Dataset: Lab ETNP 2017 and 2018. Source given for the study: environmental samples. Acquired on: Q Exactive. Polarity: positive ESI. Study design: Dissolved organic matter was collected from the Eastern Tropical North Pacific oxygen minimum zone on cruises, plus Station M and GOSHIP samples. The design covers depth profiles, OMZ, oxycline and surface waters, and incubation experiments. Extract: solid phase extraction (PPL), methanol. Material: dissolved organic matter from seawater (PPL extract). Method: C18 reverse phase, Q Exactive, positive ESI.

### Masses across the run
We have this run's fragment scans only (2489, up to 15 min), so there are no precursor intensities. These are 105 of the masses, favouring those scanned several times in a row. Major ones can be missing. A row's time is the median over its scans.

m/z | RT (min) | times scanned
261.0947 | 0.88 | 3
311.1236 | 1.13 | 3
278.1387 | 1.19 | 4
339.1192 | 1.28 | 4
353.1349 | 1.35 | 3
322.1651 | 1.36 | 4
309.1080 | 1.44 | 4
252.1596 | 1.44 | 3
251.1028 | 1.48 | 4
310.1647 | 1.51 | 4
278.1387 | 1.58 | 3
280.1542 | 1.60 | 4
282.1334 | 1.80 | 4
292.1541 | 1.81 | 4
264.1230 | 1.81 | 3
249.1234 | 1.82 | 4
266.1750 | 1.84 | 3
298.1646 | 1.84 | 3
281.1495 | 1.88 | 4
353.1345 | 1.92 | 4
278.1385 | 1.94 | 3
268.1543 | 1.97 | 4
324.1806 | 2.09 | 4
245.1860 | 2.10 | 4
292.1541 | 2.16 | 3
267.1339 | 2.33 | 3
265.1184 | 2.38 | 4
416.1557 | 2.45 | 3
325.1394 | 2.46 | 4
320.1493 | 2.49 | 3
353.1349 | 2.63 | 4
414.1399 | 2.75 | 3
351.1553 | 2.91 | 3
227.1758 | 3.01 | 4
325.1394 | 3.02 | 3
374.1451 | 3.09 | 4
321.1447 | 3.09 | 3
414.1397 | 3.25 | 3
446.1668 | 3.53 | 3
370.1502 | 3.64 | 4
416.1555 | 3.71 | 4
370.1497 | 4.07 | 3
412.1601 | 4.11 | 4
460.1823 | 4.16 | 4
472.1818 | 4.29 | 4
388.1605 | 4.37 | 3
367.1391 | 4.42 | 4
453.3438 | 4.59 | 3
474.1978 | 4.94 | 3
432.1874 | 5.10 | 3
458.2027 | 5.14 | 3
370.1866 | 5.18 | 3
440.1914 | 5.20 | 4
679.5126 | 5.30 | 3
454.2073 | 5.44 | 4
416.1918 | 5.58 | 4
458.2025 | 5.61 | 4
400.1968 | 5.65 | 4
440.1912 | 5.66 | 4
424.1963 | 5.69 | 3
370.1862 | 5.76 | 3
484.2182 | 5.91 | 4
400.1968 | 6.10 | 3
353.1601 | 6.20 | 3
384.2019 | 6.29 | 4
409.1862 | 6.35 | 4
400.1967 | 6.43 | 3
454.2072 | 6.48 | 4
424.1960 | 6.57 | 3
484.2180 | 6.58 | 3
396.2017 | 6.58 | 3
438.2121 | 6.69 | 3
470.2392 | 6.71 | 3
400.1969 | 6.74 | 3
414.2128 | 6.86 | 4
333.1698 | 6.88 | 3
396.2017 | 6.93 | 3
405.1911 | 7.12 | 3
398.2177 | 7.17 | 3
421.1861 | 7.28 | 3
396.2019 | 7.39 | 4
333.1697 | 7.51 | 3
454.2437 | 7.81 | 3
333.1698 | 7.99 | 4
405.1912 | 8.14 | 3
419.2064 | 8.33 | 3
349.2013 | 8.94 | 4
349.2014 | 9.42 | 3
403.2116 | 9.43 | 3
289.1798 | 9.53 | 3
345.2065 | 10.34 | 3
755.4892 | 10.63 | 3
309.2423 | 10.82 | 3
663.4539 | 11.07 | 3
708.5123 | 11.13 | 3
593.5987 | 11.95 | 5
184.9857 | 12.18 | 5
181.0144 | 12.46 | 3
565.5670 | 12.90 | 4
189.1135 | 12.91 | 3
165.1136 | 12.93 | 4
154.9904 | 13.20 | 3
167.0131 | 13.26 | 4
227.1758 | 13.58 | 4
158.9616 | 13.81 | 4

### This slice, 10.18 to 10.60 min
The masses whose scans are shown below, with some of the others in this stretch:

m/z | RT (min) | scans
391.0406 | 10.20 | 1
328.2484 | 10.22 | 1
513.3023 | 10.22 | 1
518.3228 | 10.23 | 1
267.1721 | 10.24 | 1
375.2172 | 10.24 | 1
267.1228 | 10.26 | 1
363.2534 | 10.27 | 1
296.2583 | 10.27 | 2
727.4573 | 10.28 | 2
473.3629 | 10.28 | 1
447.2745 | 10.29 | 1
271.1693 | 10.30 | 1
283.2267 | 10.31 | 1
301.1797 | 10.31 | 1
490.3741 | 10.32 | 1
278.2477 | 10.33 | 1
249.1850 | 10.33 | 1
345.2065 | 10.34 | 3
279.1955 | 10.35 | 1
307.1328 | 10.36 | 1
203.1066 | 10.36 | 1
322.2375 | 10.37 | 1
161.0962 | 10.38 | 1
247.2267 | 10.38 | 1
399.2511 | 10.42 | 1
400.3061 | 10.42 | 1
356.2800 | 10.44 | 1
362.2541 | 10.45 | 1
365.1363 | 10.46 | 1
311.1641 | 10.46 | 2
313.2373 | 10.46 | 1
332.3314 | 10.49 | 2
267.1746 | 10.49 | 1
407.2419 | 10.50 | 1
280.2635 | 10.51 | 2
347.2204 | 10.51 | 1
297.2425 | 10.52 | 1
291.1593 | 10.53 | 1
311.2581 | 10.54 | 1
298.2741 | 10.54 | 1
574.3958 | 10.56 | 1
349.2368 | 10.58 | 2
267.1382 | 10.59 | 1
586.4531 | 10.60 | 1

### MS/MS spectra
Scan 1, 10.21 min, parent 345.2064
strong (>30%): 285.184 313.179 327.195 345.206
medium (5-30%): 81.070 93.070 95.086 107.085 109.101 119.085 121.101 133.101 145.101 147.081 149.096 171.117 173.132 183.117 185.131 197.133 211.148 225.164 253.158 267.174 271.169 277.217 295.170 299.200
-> The ion is C21H29O4+. (p = 1.00).
Peak formulas, by exact mass: 345.206 = C21H29O4+ precursor | 327.195 = C21H27O3+ (loss of H2O) | 313.179 = C20H25O3+ (loss of CH4O) | 299.200 = C20H27O2+ (loss of CH2O2) | 295.170 = C20H23O2+ | 285.184 = C19H25O2+ (loss of C2H4O2) | 271.169 = C18H23O2+ (loss of C3H6O2) | 267.174 = C19H23O+ (loss of C2H6O3) | 253.158 = C18H21O+ (loss of C3H8O3) | 225.164 = C17H21+ (loss of C4H8O4) | 211.148 = C16H19+ (loss of C5H10O4) | 197.133 = C15H17+ (loss of C6H12O4) | 183.117 = C14H15+ (loss of C7H14O4) | 173.132 = C13H17+ (loss of C8H12O4) | 171.117 = C13H15+ (loss of C8H14O4) | 149.096 = C10H13O+ (loss of C11H16O3) | 147.081 = C10H11O+ (loss of C11H18O3) | 145.101 = C11H13+ | 133.101 = C10H13+ | 121.101 = C9H13+ | 119.085 = C9H11+ | 109.101 = C8H13+ | 107.085 = C8H11+ | 95.086 = C7H11+ | 93.070 = C7H9+ | 81.070 = C6H9+

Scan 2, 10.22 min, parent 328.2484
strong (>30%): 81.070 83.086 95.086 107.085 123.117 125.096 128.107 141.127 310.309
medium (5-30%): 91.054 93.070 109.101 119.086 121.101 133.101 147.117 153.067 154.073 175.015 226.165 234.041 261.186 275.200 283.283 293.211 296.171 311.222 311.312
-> The ion is C18H34NO4+. (p = 1.00).
Peak formulas, by exact mass: 311.222 = C18H31O4+ (loss of NH3) | 293.211 = C18H29O3+ (loss of H2O + NH3) | 275.200 = C18H27O2+ (loss of 2 H2O + NH3) | 261.186 = C17H25O2+ | 147.117 = C11H15+ | 141.127 = C9H17O+ (loss of C9H17NO3) | 133.101 = C10H13+ | 125.096 = C8H13O+ | 123.117 = C9H15+ | 121.101 = C9H13+ | 119.086 = C9H11+ | 109.101 = C8H13+ | 107.085 = C8H11+ | 95.086 = C7H11+ | 93.070 = C7H9+ | 91.054 = C7H7+ | 83.086 = C6H11+ | 81.070 = C6H9+

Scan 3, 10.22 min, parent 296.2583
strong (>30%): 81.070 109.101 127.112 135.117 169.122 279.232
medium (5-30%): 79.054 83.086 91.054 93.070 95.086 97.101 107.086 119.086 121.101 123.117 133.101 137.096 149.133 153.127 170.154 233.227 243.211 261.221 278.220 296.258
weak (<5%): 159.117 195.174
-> The ion is C18H34NO2+. (p = 0.98).
Peak formulas, by exact mass: 296.258 = C18H34NO2+ precursor | 279.232 = C18H31O2+ (loss of NH3) | 261.221 = C18H29O+ (loss of H2O + NH3) | 243.211 = C18H27+ (loss of 2 H2O + NH3) | 233.227 = C17H29+ (loss of CH5NO2) | 195.174 = C13H23O+ (loss of C5H11NO) | 170.154 = C10H20NO+ (loss of C8H14O) | 169.122 = C10H17O2+ (loss of C8H17N) | 159.117 = C12H15+ | 153.127 = C10H17O+ (loss of C8H17NO) | 149.133 = C11H17+ (loss of C7H17NO2) | 137.096 = C9H13O+ (loss of C9H21NO) | 135.117 = C10H15+ (loss of C8H19NO2) | 133.101 = C10H13+ | 127.112 = C8H15O+ (loss of C10H19NO) | 123.117 = C9H15+ (loss of C9H19NO2) | 121.101 = C9H13+ (loss of C9H21NO2) | 119.086 = C9H11+ | 109.101 = C8H13+ (loss of C10H21NO2) | 107.086 = C8H11+ (loss of C10H23NO2) | 97.101 = C7H13+ (loss of C11H21NO2) | 95.086 = C7H11+ | 93.070 = C7H9+ | 91.054 = C7H7+ | 83.086 = C6H11+ | 81.070 = C6H9+ | 79.054 = C6H7+

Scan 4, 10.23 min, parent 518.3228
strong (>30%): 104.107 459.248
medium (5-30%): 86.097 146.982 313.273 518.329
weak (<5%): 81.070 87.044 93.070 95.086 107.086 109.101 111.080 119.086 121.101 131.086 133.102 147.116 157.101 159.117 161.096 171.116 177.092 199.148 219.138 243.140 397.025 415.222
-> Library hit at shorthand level: LPC 16:0 | C24H50NO7P | [M+Na]+. Compound class: lysophosphatidylcholine.
Peak formulas, by exact mass: 459.248 = C21H41NaO7P+ (loss of C3H9N) | 415.222 = C19H37NaO6P+ (loss of C5H13NO) | 313.273 = C19H37O3+ | 146.982 = C2H5NaO4P+ | 109.101 = C8H13+ | 104.107 = C5H14NO+ | 95.086 = C7H11+ | 86.097 = C5H12N+ | 81.070 = C6H9+

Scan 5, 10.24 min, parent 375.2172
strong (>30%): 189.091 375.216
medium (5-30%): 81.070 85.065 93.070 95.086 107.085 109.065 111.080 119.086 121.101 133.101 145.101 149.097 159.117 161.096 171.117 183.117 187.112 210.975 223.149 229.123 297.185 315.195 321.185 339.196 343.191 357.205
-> The ion is C22H31O5+. (p = 1.00).
Peak formulas, by exact mass: 375.216 = C22H31O5+ precursor | 357.205 = C22H29O4+ (loss of H2O) | 343.191 = C21H27O4+ (loss of CH4O) | 339.196 = C22H27O3+ (loss of 2 H2O) | 321.185 = C22H25O2+ (loss of 3 H2O) | 315.195 = C20H27O3+ (loss of C2H4O2) | 297.185 = C20H25O2+ (loss of C2H6O3) | 229.123 = C15H17O2+ (loss of C7H14O3) | 223.149 = C17H19+ (loss of C5H12O5) | 189.091 = C12H13O2+ (loss of C10H18O3) | 187.112 = C13H15O+ (loss of C9H16O4) | 183.117 = C14H15+ (loss of C8H16O5) | 171.117 = C13H15+ | 161.096 = C11H13O+ | 159.117 = C12H15+ | 149.097 = C10H13O+ | 145.101 = C11H13+ | 133.101 = C10H13+ | 121.101 = C9H13+ | 119.086 = C9H11+ | 111.080 = C7H11O+ | 109.065 = C7H9O+ | 107.085 = C8H11+ | 95.086 = C7H11+ | 93.070 = C7H9+ | 85.065 = C5H9O+ | 81.070 = C6H9+

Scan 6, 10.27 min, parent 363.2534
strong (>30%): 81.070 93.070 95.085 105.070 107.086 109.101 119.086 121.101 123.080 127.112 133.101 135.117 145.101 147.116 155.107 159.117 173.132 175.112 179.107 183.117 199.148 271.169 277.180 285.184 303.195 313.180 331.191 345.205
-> The ion is C22H35O4+. (p = 0.99).
Peak formulas, by exact mass: 303.195 = C19H27O3+ (loss of C3H8O) | 285.184 = C19H25O2+ | 277.180 = C17H25O3+ (loss of C5H10O) | 199.148 = C15H19+ (loss of C7H16O4) | 183.117 = C14H15+ | 179.107 = C11H15O2+ (loss of C11H20O2) | 175.112 = C12H15O+ (loss of C10H20O3) | 173.132 = C13H17+ (loss of C9H18O4) | 159.117 = C12H15+ | 155.107 = C9H15O2+ | 147.116 = C11H15+ | 145.101 = C11H13+ | 135.117 = C10H15+ | 133.101 = C10H13+ | 127.112 = C8H15O+ | 123.080 = C8H11O+ | 121.101 = C9H13+ | 119.086 = C9H11+ | 109.101 = C8H13+ | 107.086 = C8H11+ | 105.070 = C8H9+ | 95.085 = C7H11+ | 93.070 = C7H9+ | 81.070 = C6H9+

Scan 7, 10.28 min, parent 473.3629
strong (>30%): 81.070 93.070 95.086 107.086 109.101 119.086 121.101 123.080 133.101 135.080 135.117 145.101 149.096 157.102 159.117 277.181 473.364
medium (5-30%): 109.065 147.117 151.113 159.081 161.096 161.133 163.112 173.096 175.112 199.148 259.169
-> The ion is C30H49O4+. (p = 0.98).
Peak formulas, by exact mass: 473.364 = C30H49O4+ precursor | 277.181 = C17H25O3+ (loss of C13H24O) | 259.169 = C17H23O2+ | 199.148 = C15H19+ | 175.112 = C12H15O+ | 173.096 = C12H13O+ | 163.112 = C11H15O+ | 161.133 = C12H17+ | 161.096 = C11H13O+ | 159.117 = C12H15+ | 159.081 = C11H11O+ | 157.102 = C12H13+ | 151.113 = C10H15O+ | 149.096 = C10H13O+ | 147.117 = C11H15+ | 145.101 = C11H13+ | 135.117 = C10H15+ | 135.080 = C9H11O+ | 133.101 = C10H13+ | 123.080 = C8H11O+ | 121.101 = C9H13+ | 119.086 = C9H11+ | 109.101 = C8H13+ | 109.065 = C7H9O+ | 107.086 = C8H11+ | 95.086 = C7H11+ | 93.070 = C7H9+ | 81.070 = C6H9+

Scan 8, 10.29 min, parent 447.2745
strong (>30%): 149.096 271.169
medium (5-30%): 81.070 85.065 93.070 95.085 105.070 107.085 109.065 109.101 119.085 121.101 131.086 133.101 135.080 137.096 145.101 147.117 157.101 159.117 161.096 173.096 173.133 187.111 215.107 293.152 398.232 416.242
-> The ion is C26H39O6+. (p = 0.95).
Peak formulas, by exact mass: 271.169 = C18H23O2+ (loss of C8H16O4) | 215.107 = C14H15O2+ | 187.111 = C13H15O+ | 173.133 = C13H17+ | 173.096 = C12H13O+ | 161.096 = C11H13O+ | 159.117 = C12H15+ | 157.101 = C12H13+ | 149.096 = C10H13O+ | 147.117 = C11H15+ | 145.101 = C11H13+ | 137.096 = C9H13O+ | 135.080 = C9H11O+ | 133.101 = C10H13+ | 131.086 = C10H11+ | 121.101 = C9H13+ | 119.085 = C9H11+ | 109.101 = C8H13+ | 109.065 = C7H9O+ | 107.085 = C8H11+ | 105.070 = C8H9+ | 95.085 = C7H11+ | 93.070 = C7H9+ | 85.065 = C5H9O+ | 81.070 = C6H9+

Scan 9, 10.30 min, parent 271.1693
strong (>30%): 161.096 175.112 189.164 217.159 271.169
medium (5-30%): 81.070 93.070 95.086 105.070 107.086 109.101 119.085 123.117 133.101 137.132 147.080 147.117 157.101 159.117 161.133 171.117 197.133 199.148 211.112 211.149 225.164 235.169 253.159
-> The ion is C18H23O2+. (p = 1.00).
Peak formulas, by exact mass: 271.169 = C18H23O2+ precursor | 253.159 = C18H21O+ (loss of H2O) | 225.164 = C17H21+ (loss of CH2O2) | 217.159 = C15H21O+ (loss of C3H2O) | 211.149 = C16H19+ (loss of C2H4O2) | 211.112 = C15H15O+ (loss of C3H8O) | 199.148 = C15H19+ (loss of C3H4O2) | 197.133 = C15H17+ (loss of C3H6O2) | 189.164 = C14H21+ (loss of C4H2O2) | 175.112 = C12H15O+ (loss of C6H8O) | 171.117 = C13H15+ (loss of C5H8O2) | 161.133 = C12H17+ (loss of C6H6O2) | 161.096 = C11H13O+ (loss of C7H10O) | 159.117 = C12H15+ (loss of C6H8O2) | 157.101 = C12H13+ (loss of C6H10O2) | 147.117 = C11H15+ (loss of C7H8O2) | 147.080 = C10H11O+ (loss of C8H12O) | 137.132 = C10H17+ (loss of C8H6O2) | 133.101 = C10H13+ (loss of C8H10O2) | 123.117 = C9H15+ (loss of C9H8O2) | 119.085 = C9H11+ (loss of C9H12O2) | 109.101 = C8H13+ (loss of C10H10O2) | 107.086 = C8H11+ (loss of C10H12O2) | 105.070 = C8H9+ (loss of C10H14O2) | 95.086 = C7H11+ (loss of C11H12O2) | 93.070 = C7H9+ (loss of C11H14O2) | 81.070 = C6H9+ (loss of C12H14O2)

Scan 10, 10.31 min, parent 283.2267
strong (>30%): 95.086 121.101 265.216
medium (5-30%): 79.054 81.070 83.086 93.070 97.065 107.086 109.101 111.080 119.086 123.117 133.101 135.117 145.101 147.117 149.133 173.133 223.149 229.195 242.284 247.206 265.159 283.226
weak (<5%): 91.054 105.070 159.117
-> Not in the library, but it fragments like FA 18:2;O offset by -14.0157 = -CH2. That gives C17H30O3 ([M+H]+). Suggests one CH2 fewer (demethylated form or lower homolog). The formula is firmer than the structure.
Peak formulas, by exact mass: 283.226 = C17H31O3+ precursor | 265.216 = C17H29O2+ (loss of H2O) | 247.206 = C17H27O+ (loss of 2 H2O) | 229.195 = C17H25+ (loss of 3 H2O) | 149.133 = C11H17+ (loss of C6H14O3) | 147.117 = C11H15+ | 145.101 = C11H13+ | 135.117 = C10H15+ (loss of C7H16O3) | 133.101 = C10H13+ | 123.117 = C9H15+ (loss of C8H16O3) | 121.101 = C9H13+ (loss of C8H18O3) | 119.086 = C9H11+ | 111.080 = C7H11O+ (loss of C10H20O2) | 109.101 = C8H13+ (loss of C9H18O3) | 107.086 = C8H11+ (loss of C9H20O3) | 105.070 = C8H9+ | 97.065 = C6H9O+ (loss of C11H22O2) | 95.086 = C7H11+ (loss of C10H20O3) | 93.070 = C7H9+ (loss of C10H22O3) | 91.054 = C7H7+ | 83.086 = C6H11+ | 81.070 = C6H9+ | 79.054 = C6H7+

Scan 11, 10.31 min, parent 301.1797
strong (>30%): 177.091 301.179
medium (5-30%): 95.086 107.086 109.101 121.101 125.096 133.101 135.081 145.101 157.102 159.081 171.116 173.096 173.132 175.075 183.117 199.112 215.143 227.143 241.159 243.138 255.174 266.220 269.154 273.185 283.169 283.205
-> The ion is C19H25O3+. (p = 1.00).
Peak formulas, by exact mass: 301.179 = C19H25O3+ precursor | 283.169 = C19H23O2+ (loss of H2O) | 273.185 = C18H25O2+ (loss of CO) | 269.154 = C18H21O2+ (loss of CH4O) | 255.174 = C18H23O+ (loss of CH2O2) | 243.138 = C16H19O2+ (loss of C3H6O) | 241.159 = C17H21O+ (loss of C2H4O2) | 227.143 = C16H19O+ (loss of C3H6O2) | 215.143 = C15H19O+ (loss of C4H6O2) | 199.112 = C14H15O+ (loss of C5H10O2) | 183.117 = C14H15+ (loss of C5H10O3) | 177.091 = C11H13O2+ (loss of C8H12O) | 175.075 = C11H11O2+ (loss of C8H14O) | 173.132 = C13H17+ (loss of C6H8O3) | 173.096 = C12H13O+ (loss of C7H12O2) | 171.116 = C13H15+ (loss of C6H10O3) | 159.081 = C11H11O+ (loss of C8H14O2) | 157.102 = C12H13+ (loss of C7H12O3) | 145.101 = C11H13+ (loss of C8H12O3) | 135.081 = C9H11O+ (loss of C10H14O2) | 133.101 = C10H13+ (loss of C9H12O3) | 125.096 = C8H13O+ (loss of C11H12O2) | 121.101 = C9H13+ (loss of C10H12O3) | 109.101 = C8H13+ (loss of C11H12O3) | 107.086 = C8H11+ (loss of C11H14O3) | 95.086 = C7H11+

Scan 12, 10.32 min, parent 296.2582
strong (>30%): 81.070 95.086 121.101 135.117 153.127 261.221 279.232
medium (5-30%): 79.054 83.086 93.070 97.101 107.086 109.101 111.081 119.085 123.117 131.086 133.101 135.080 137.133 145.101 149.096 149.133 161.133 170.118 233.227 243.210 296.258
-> The ion is C18H34NO2+. (p = 1.00).
Peak formulas, by exact mass: 296.258 = C18H34NO2+ precursor | 279.232 = C18H31O2+ (loss of NH3) | 261.221 = C18H29O+ (loss of H2O + NH3) | 243.210 = C18H27+ (loss of 2 H2O + NH3) | 233.227 = C17H29+ (loss of CH5NO2) | 170.118 = C9H16NO2+ (loss of C9H18) | 161.133 = C12H17+ | 153.127 = C10H17O+ (loss of C8H17NO) | 149.133 = C11H17+ (loss of C7H17NO2) | 149.096 = C10H13O+ | 145.101 = C11H13+ | 137.133 = C10H17+ (loss of C8H17NO2) | 135.117 = C10H15+ (loss of C8H19NO2) | 135.080 = C9H11O+ | 133.101 = C10H13+ | 131.086 = C10H11+ | 123.117 = C9H15+ (loss of C9H19NO2) | 121.101 = C9H13+ (loss of C9H21NO2) | 119.085 = C9H11+ | 111.081 = C7H11O+ (loss of C11H23NO) | 109.101 = C8H13+ (loss of C10H21NO2) | 107.086 = C8H11+ (loss of C10H23NO2) | 97.101 = C7H13+ (loss of C11H21NO2) | 95.086 = C7H11+ | 93.070 = C7H9+ | 83.086 = C6H11+ | 81.070 = C6H9+ | 79.054 = C6H7+

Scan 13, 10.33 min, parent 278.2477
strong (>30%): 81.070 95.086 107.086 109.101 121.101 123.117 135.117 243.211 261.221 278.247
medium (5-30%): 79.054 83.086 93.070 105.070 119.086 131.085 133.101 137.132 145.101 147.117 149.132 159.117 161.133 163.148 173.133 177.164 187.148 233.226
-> The ion is C18H32NO+. (p = 0.96).
Peak formulas, by exact mass: 278.247 = C18H32NO+ precursor | 261.221 = C18H29O+ (loss of NH3) | 243.211 = C18H27+ (loss of H2O + NH3) | 233.226 = C17H29+ (loss of CH3NO) | 177.164 = C13H21+ (loss of C5H11NO) | 163.148 = C12H19+ (loss of C6H13NO) | 161.133 = C12H17+ (loss of C6H15NO) | 149.132 = C11H17+ (loss of C7H15NO) | 147.117 = C11H15+ (loss of C7H17NO) | 145.101 = C11H13+ | 137.132 = C10H17+ (loss of C8H15NO) | 135.117 = C10H15+ (loss of C8H17NO) | 133.101 = C10H13+ (loss of C8H19NO) | 131.085 = C10H11+ | 123.117 = C9H15+ (loss of C9H17NO) | 121.101 = C9H13+ (loss of C9H19NO) | 119.086 = C9H11+ (loss of C9H21NO) | 109.101 = C8H13+ (loss of C10H19NO) | 107.086 = C8H11+ (loss of C10H21NO) | 105.070 = C8H9+ (loss of C10H23NO) | 95.086 = C7H11+ (loss of C11H21NO) | 93.070 = C7H9+ (loss of C11H23NO) | 83.086 = C6H11+ (loss of C12H21NO) | 81.070 = C6H9+ (loss of C12H23NO) | 79.054 = C6H7+ (loss of C12H25NO)

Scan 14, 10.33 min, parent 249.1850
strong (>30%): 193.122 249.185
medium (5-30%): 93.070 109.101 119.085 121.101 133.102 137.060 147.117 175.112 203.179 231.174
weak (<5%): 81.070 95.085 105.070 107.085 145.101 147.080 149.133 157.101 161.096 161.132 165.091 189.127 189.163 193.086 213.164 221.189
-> Likely formula C16H24O2 ([M+H]+, ion C16H25O2+). (p = 0.71).
Peak formulas, by exact mass: 249.185 = C16H25O2+ precursor | 231.174 = C16H23O+ (loss of H2O) | 221.189 = C15H25O+ (loss of CO) | 213.164 = C16H21+ (loss of 2 H2O) | 203.179 = C15H23+ (loss of CH2O2) | 193.122 = C12H17O2+ (loss of C4H8) | 189.163 = C14H21+ (loss of C2H4O2) | 189.127 = C13H17O+ (loss of C3H8O) | 175.112 = C12H15O+ (loss of C4H10O) | 165.091 = C10H13O2+ (loss of C6H12) | 161.132 = C12H17+ (loss of C4H8O2) | 161.096 = C11H13O+ (loss of C5H12O) | 149.133 = C11H17+ (loss of C5H8O2) | 147.117 = C11H15+ (loss of C5H10O2) | 147.080 = C10H11O+ (loss of C6H14O) | 145.101 = C11H13+ (loss of C5H12O2) | 137.060 = C8H9O2+ (loss of C8H16) | 133.102 = C10H13+ (loss of C6H12O2) | 121.101 = C9H13+ (loss of C7H12O2) | 119.085 = C9H11+ (loss of C7H14O2) | 109.101 = C8H13+ (loss of C8H12O2) | 107.085 = C8H11+ (loss of C8H14O2) | 105.070 = C8H9+ (loss of C8H16O2) | 95.085 = C7H11+ (loss of C9H14O2) | 93.070 = C7H9+ (loss of C9H16O2) | 81.070 = C6H9+ (loss of C10H16O2)

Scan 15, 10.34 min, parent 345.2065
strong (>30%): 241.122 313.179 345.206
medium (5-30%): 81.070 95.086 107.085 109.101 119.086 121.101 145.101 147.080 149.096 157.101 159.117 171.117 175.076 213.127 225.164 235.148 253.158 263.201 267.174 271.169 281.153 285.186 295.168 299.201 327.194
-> The ion is C21H29O4+. (p = 1.00).
Peak formulas, by exact mass: 345.206 = C21H29O4+ precursor | 327.194 = C21H27O3+ (loss of H2O) | 313.179 = C20H25O3+ (loss of CH4O) | 299.201 = C20H27O2+ (loss of CH2O2) | 295.168 = C20H23O2+ | 285.186 = C19H25O2+ (loss of C2H4O2) | 281.153 = C19H21O2+ | 271.169 = C18H23O2+ (loss of C3H6O2) | 267.174 = C19H23O+ (loss of C2H6O3) | 263.201 = C17H27O2+ (loss of C4H2O2) | 253.158 = C18H21O+ (loss of C3H8O3) | 241.122 = C16H17O2+ (loss of C5H12O2) | 235.148 = C18H19+ | 225.164 = C17H21+ (loss of C4H8O4) | 213.127 = C15H17O+ (loss of C6H12O3) | 175.076 = C11H11O2+ (loss of C10H18O2) | 171.117 = C13H15+ (loss of C8H14O4) | 159.117 = C12H15+ (loss of C9H14O4) | 157.101 = C12H13+ (loss of C9H16O4) | 149.096 = C10H13O+ (loss of C11H16O3) | 147.080 = C10H11O+ (loss of C11H18O3) | 145.101 = C11H13+ | 121.101 = C9H13+ | 119.086 = C9H11+ | 109.101 = C8H13+ | 107.085 = C8H11+ | 95.086 = C7H11+ | 81.070 = C6H9+

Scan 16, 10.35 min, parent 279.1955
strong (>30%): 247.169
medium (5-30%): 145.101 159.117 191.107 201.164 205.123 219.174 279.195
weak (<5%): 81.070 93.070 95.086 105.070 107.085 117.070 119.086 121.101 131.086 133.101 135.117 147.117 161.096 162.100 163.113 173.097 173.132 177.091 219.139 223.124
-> The ion is C17H27O3+. (p = 1.00).
Peak formulas, by exact mass: 279.195 = C17H27O3+ precursor | 247.169 = C16H23O2+ (loss of CH4O) | 219.174 = C15H23O+ (loss of C2H4O2) | 205.123 = C13H17O2+ (loss of C4H10O) | 201.164 = C15H21+ (loss of C2H6O3) | 191.107 = C12H15O2+ (loss of C5H12O) | 159.117 = C12H15+ (loss of C5H12O3) | 145.101 = C11H13+ (loss of C6H14O3) | 131.086 = C10H11+ (loss of C7H16O3)

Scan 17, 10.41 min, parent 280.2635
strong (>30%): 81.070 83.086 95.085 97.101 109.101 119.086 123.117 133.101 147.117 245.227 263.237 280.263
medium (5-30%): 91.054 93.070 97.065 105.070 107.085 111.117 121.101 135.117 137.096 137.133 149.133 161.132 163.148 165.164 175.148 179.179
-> The ion is C18H34NO+. (p = 0.99). Likely class: Fatty Acyls.
Peak formulas, by exact mass: 280.263 = C18H34NO+ precursor | 263.237 = C18H31O+ (loss of NH3) | 245.227 = C18H29+ (loss of H2O + NH3) | 179.179 = C13H23+ (loss of C5H11NO) | 165.164 = C12H21+ (loss of C6H13NO) | 163.148 = C12H19+ (loss of C6H15NO) | 149.133 = C11H17+ (loss of C7H17NO) | 147.117 = C11H15+ | 137.133 = C10H17+ (loss of C8H17NO) | 137.096 = C9H13O+ (loss of C9H21N) | 135.117 = C10H15+ (loss of C8H19NO) | 133.101 = C10H13+ | 123.117 = C9H15+ (loss of C9H19NO) | 121.101 = C9H13+ (loss of C9H21NO) | 119.086 = C9H11+ | 111.117 = C8H15+ (loss of C10H19NO) | 109.101 = C8H13+ (loss of C10H21NO) | 107.085 = C8H11+ (loss of C10H23NO) | 105.070 = C8H9+ | 97.101 = C7H13+ (loss of C11H21NO) | 97.065 = C6H9O+ (loss of C12H25N) | 95.085 = C7H11+ (loss of C11H23NO) | 93.070 = C7H9+ (loss of C11H25NO) | 91.054 = C7H7+ | 83.086 = C6H11+ (loss of C12H23NO) | 81.070 = C6H9+ (loss of C12H25NO)

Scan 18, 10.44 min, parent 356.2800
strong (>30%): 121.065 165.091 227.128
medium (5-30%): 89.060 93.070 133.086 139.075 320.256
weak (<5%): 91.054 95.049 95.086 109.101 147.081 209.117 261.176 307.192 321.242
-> The ion is C20H38NO4+. (p = 1.00). Likely class: Benzene and substituted derivatives.
Peak formulas, by exact mass: 227.128 = C12H19O4+ (loss of C8H19N) | 165.091 = C10H13O2+ | 139.075 = C8H11O2+ | 121.065 = C8H9O+ | 93.070 = C7H9+

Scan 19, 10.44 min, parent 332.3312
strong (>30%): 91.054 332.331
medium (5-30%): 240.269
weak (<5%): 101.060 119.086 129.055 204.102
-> [M]+ of C23H42N: Benzyl-dimethyl-tetradecylammonium, CCCCCCCCCCCCCC[N+](C)(C)Cc1ccccc1, or an isomer much like it. (p = 0.96). Likely class: Benzene and substituted derivatives.
Peak formulas, by exact mass: 332.331 = C23H42N+ precursor | 240.269 = C16H34N+ (loss of C7H8) | 91.054 = C7H7+

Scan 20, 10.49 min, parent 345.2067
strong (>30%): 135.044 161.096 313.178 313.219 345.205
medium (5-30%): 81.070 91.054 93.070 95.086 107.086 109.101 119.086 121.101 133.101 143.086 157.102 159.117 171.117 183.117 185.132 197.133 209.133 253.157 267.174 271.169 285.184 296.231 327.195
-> The ion is C21H29O4+. (p = 1.00).
Peak formulas, by exact mass: 345.205 = C21H29O4+ precursor | 327.195 = C21H27O3+ (loss of H2O) | 285.184 = C19H25O2+ (loss of C2H4O2) | 271.169 = C18H23O2+ (loss of C3H6O2) | 267.174 = C19H23O+ (loss of C2H6O3) | 209.133 = C16H17+ (loss of C5H12O4) | 197.133 = C15H17+ (loss of C6H12O4) | 185.132 = C14H17+ (loss of C7H12O4) | 183.117 = C14H15+ (loss of C7H14O4) | 171.117 = C13H15+ (loss of C8H14O4) | 161.096 = C11H13O+ (loss of C10H16O3) | 159.117 = C12H15+ (loss of C9H14O4) | 157.102 = C12H13+ (loss of C9H16O4) | 143.086 = C11H11+ | 135.044 = C8H7O2+ | 133.101 = C10H13+ | 121.101 = C9H13+ | 119.086 = C9H11+ | 109.101 = C8H13+ | 107.086 = C8H11+ | 95.086 = C7H11+ | 93.070 = C7H9+ | 91.054 = C7H7+ | 81.070 = C6H9+

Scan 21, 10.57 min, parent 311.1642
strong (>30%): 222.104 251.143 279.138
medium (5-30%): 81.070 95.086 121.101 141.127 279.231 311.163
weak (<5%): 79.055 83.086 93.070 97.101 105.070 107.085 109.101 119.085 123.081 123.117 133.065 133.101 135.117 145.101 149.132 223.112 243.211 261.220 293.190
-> The ion is C20H23O3+. (p = 0.99).
Peak formulas, by exact mass: 311.163 = C20H23O3+ precursor | 279.138 = C19H19O2+ (loss of CH4O) | 251.143 = C18H19O+ (loss of C2H4O2) | 222.104 = C16H14O+• | 141.127 = C9H17O+ (loss of C11H6O2) | 121.101 = C9H13+ (loss of C11H10O3) | 95.086 = C7H11+ | 81.070 = C6H9+

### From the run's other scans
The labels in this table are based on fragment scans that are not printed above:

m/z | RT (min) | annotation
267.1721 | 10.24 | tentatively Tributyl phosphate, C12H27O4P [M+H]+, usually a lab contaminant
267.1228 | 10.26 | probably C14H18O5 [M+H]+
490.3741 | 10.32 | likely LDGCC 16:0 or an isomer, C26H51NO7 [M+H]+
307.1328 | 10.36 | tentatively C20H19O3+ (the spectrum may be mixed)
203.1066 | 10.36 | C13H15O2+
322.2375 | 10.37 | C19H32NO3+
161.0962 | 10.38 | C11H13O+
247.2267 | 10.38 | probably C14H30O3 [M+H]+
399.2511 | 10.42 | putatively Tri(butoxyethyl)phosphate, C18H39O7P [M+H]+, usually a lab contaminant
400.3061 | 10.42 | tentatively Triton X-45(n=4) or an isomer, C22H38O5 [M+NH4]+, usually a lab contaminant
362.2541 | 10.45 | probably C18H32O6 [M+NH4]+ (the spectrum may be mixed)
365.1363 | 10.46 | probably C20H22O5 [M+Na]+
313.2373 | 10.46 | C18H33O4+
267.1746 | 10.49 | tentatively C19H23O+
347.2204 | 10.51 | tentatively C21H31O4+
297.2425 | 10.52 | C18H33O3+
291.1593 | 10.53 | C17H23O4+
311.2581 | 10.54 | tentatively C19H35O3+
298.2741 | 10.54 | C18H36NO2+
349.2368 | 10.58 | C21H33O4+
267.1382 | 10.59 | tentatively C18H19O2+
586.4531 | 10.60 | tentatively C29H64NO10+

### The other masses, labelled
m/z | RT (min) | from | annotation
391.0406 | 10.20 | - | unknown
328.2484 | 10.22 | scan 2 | C18H34NO4+
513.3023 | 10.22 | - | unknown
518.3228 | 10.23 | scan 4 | putatively LPC 16:0, C24H50NO7P [M+Na]+
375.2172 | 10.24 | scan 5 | C22H31O5+
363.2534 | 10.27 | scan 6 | C22H35O4+
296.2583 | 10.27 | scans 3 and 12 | C18H34NO2+
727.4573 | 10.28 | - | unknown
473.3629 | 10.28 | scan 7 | C30H49O4+
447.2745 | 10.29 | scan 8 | C26H39O6+
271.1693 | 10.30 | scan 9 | C18H23O2+
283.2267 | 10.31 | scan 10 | probably C17H30O3 [M+H]+
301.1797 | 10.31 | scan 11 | C19H25O3+
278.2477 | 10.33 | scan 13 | C18H32NO+
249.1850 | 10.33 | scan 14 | probably C16H24O2 [M+H]+
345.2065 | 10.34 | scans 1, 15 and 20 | C21H29O4+
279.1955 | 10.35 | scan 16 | C17H27O3+
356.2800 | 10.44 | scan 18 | C20H38NO4+
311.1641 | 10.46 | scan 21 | C20H23O3+
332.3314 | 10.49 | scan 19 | Benzyl-dimethyl-tetradecylammonium or an isomer, C23H42N [M]+, usually a lab contaminant
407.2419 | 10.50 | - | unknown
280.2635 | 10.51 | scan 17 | C18H34NO+
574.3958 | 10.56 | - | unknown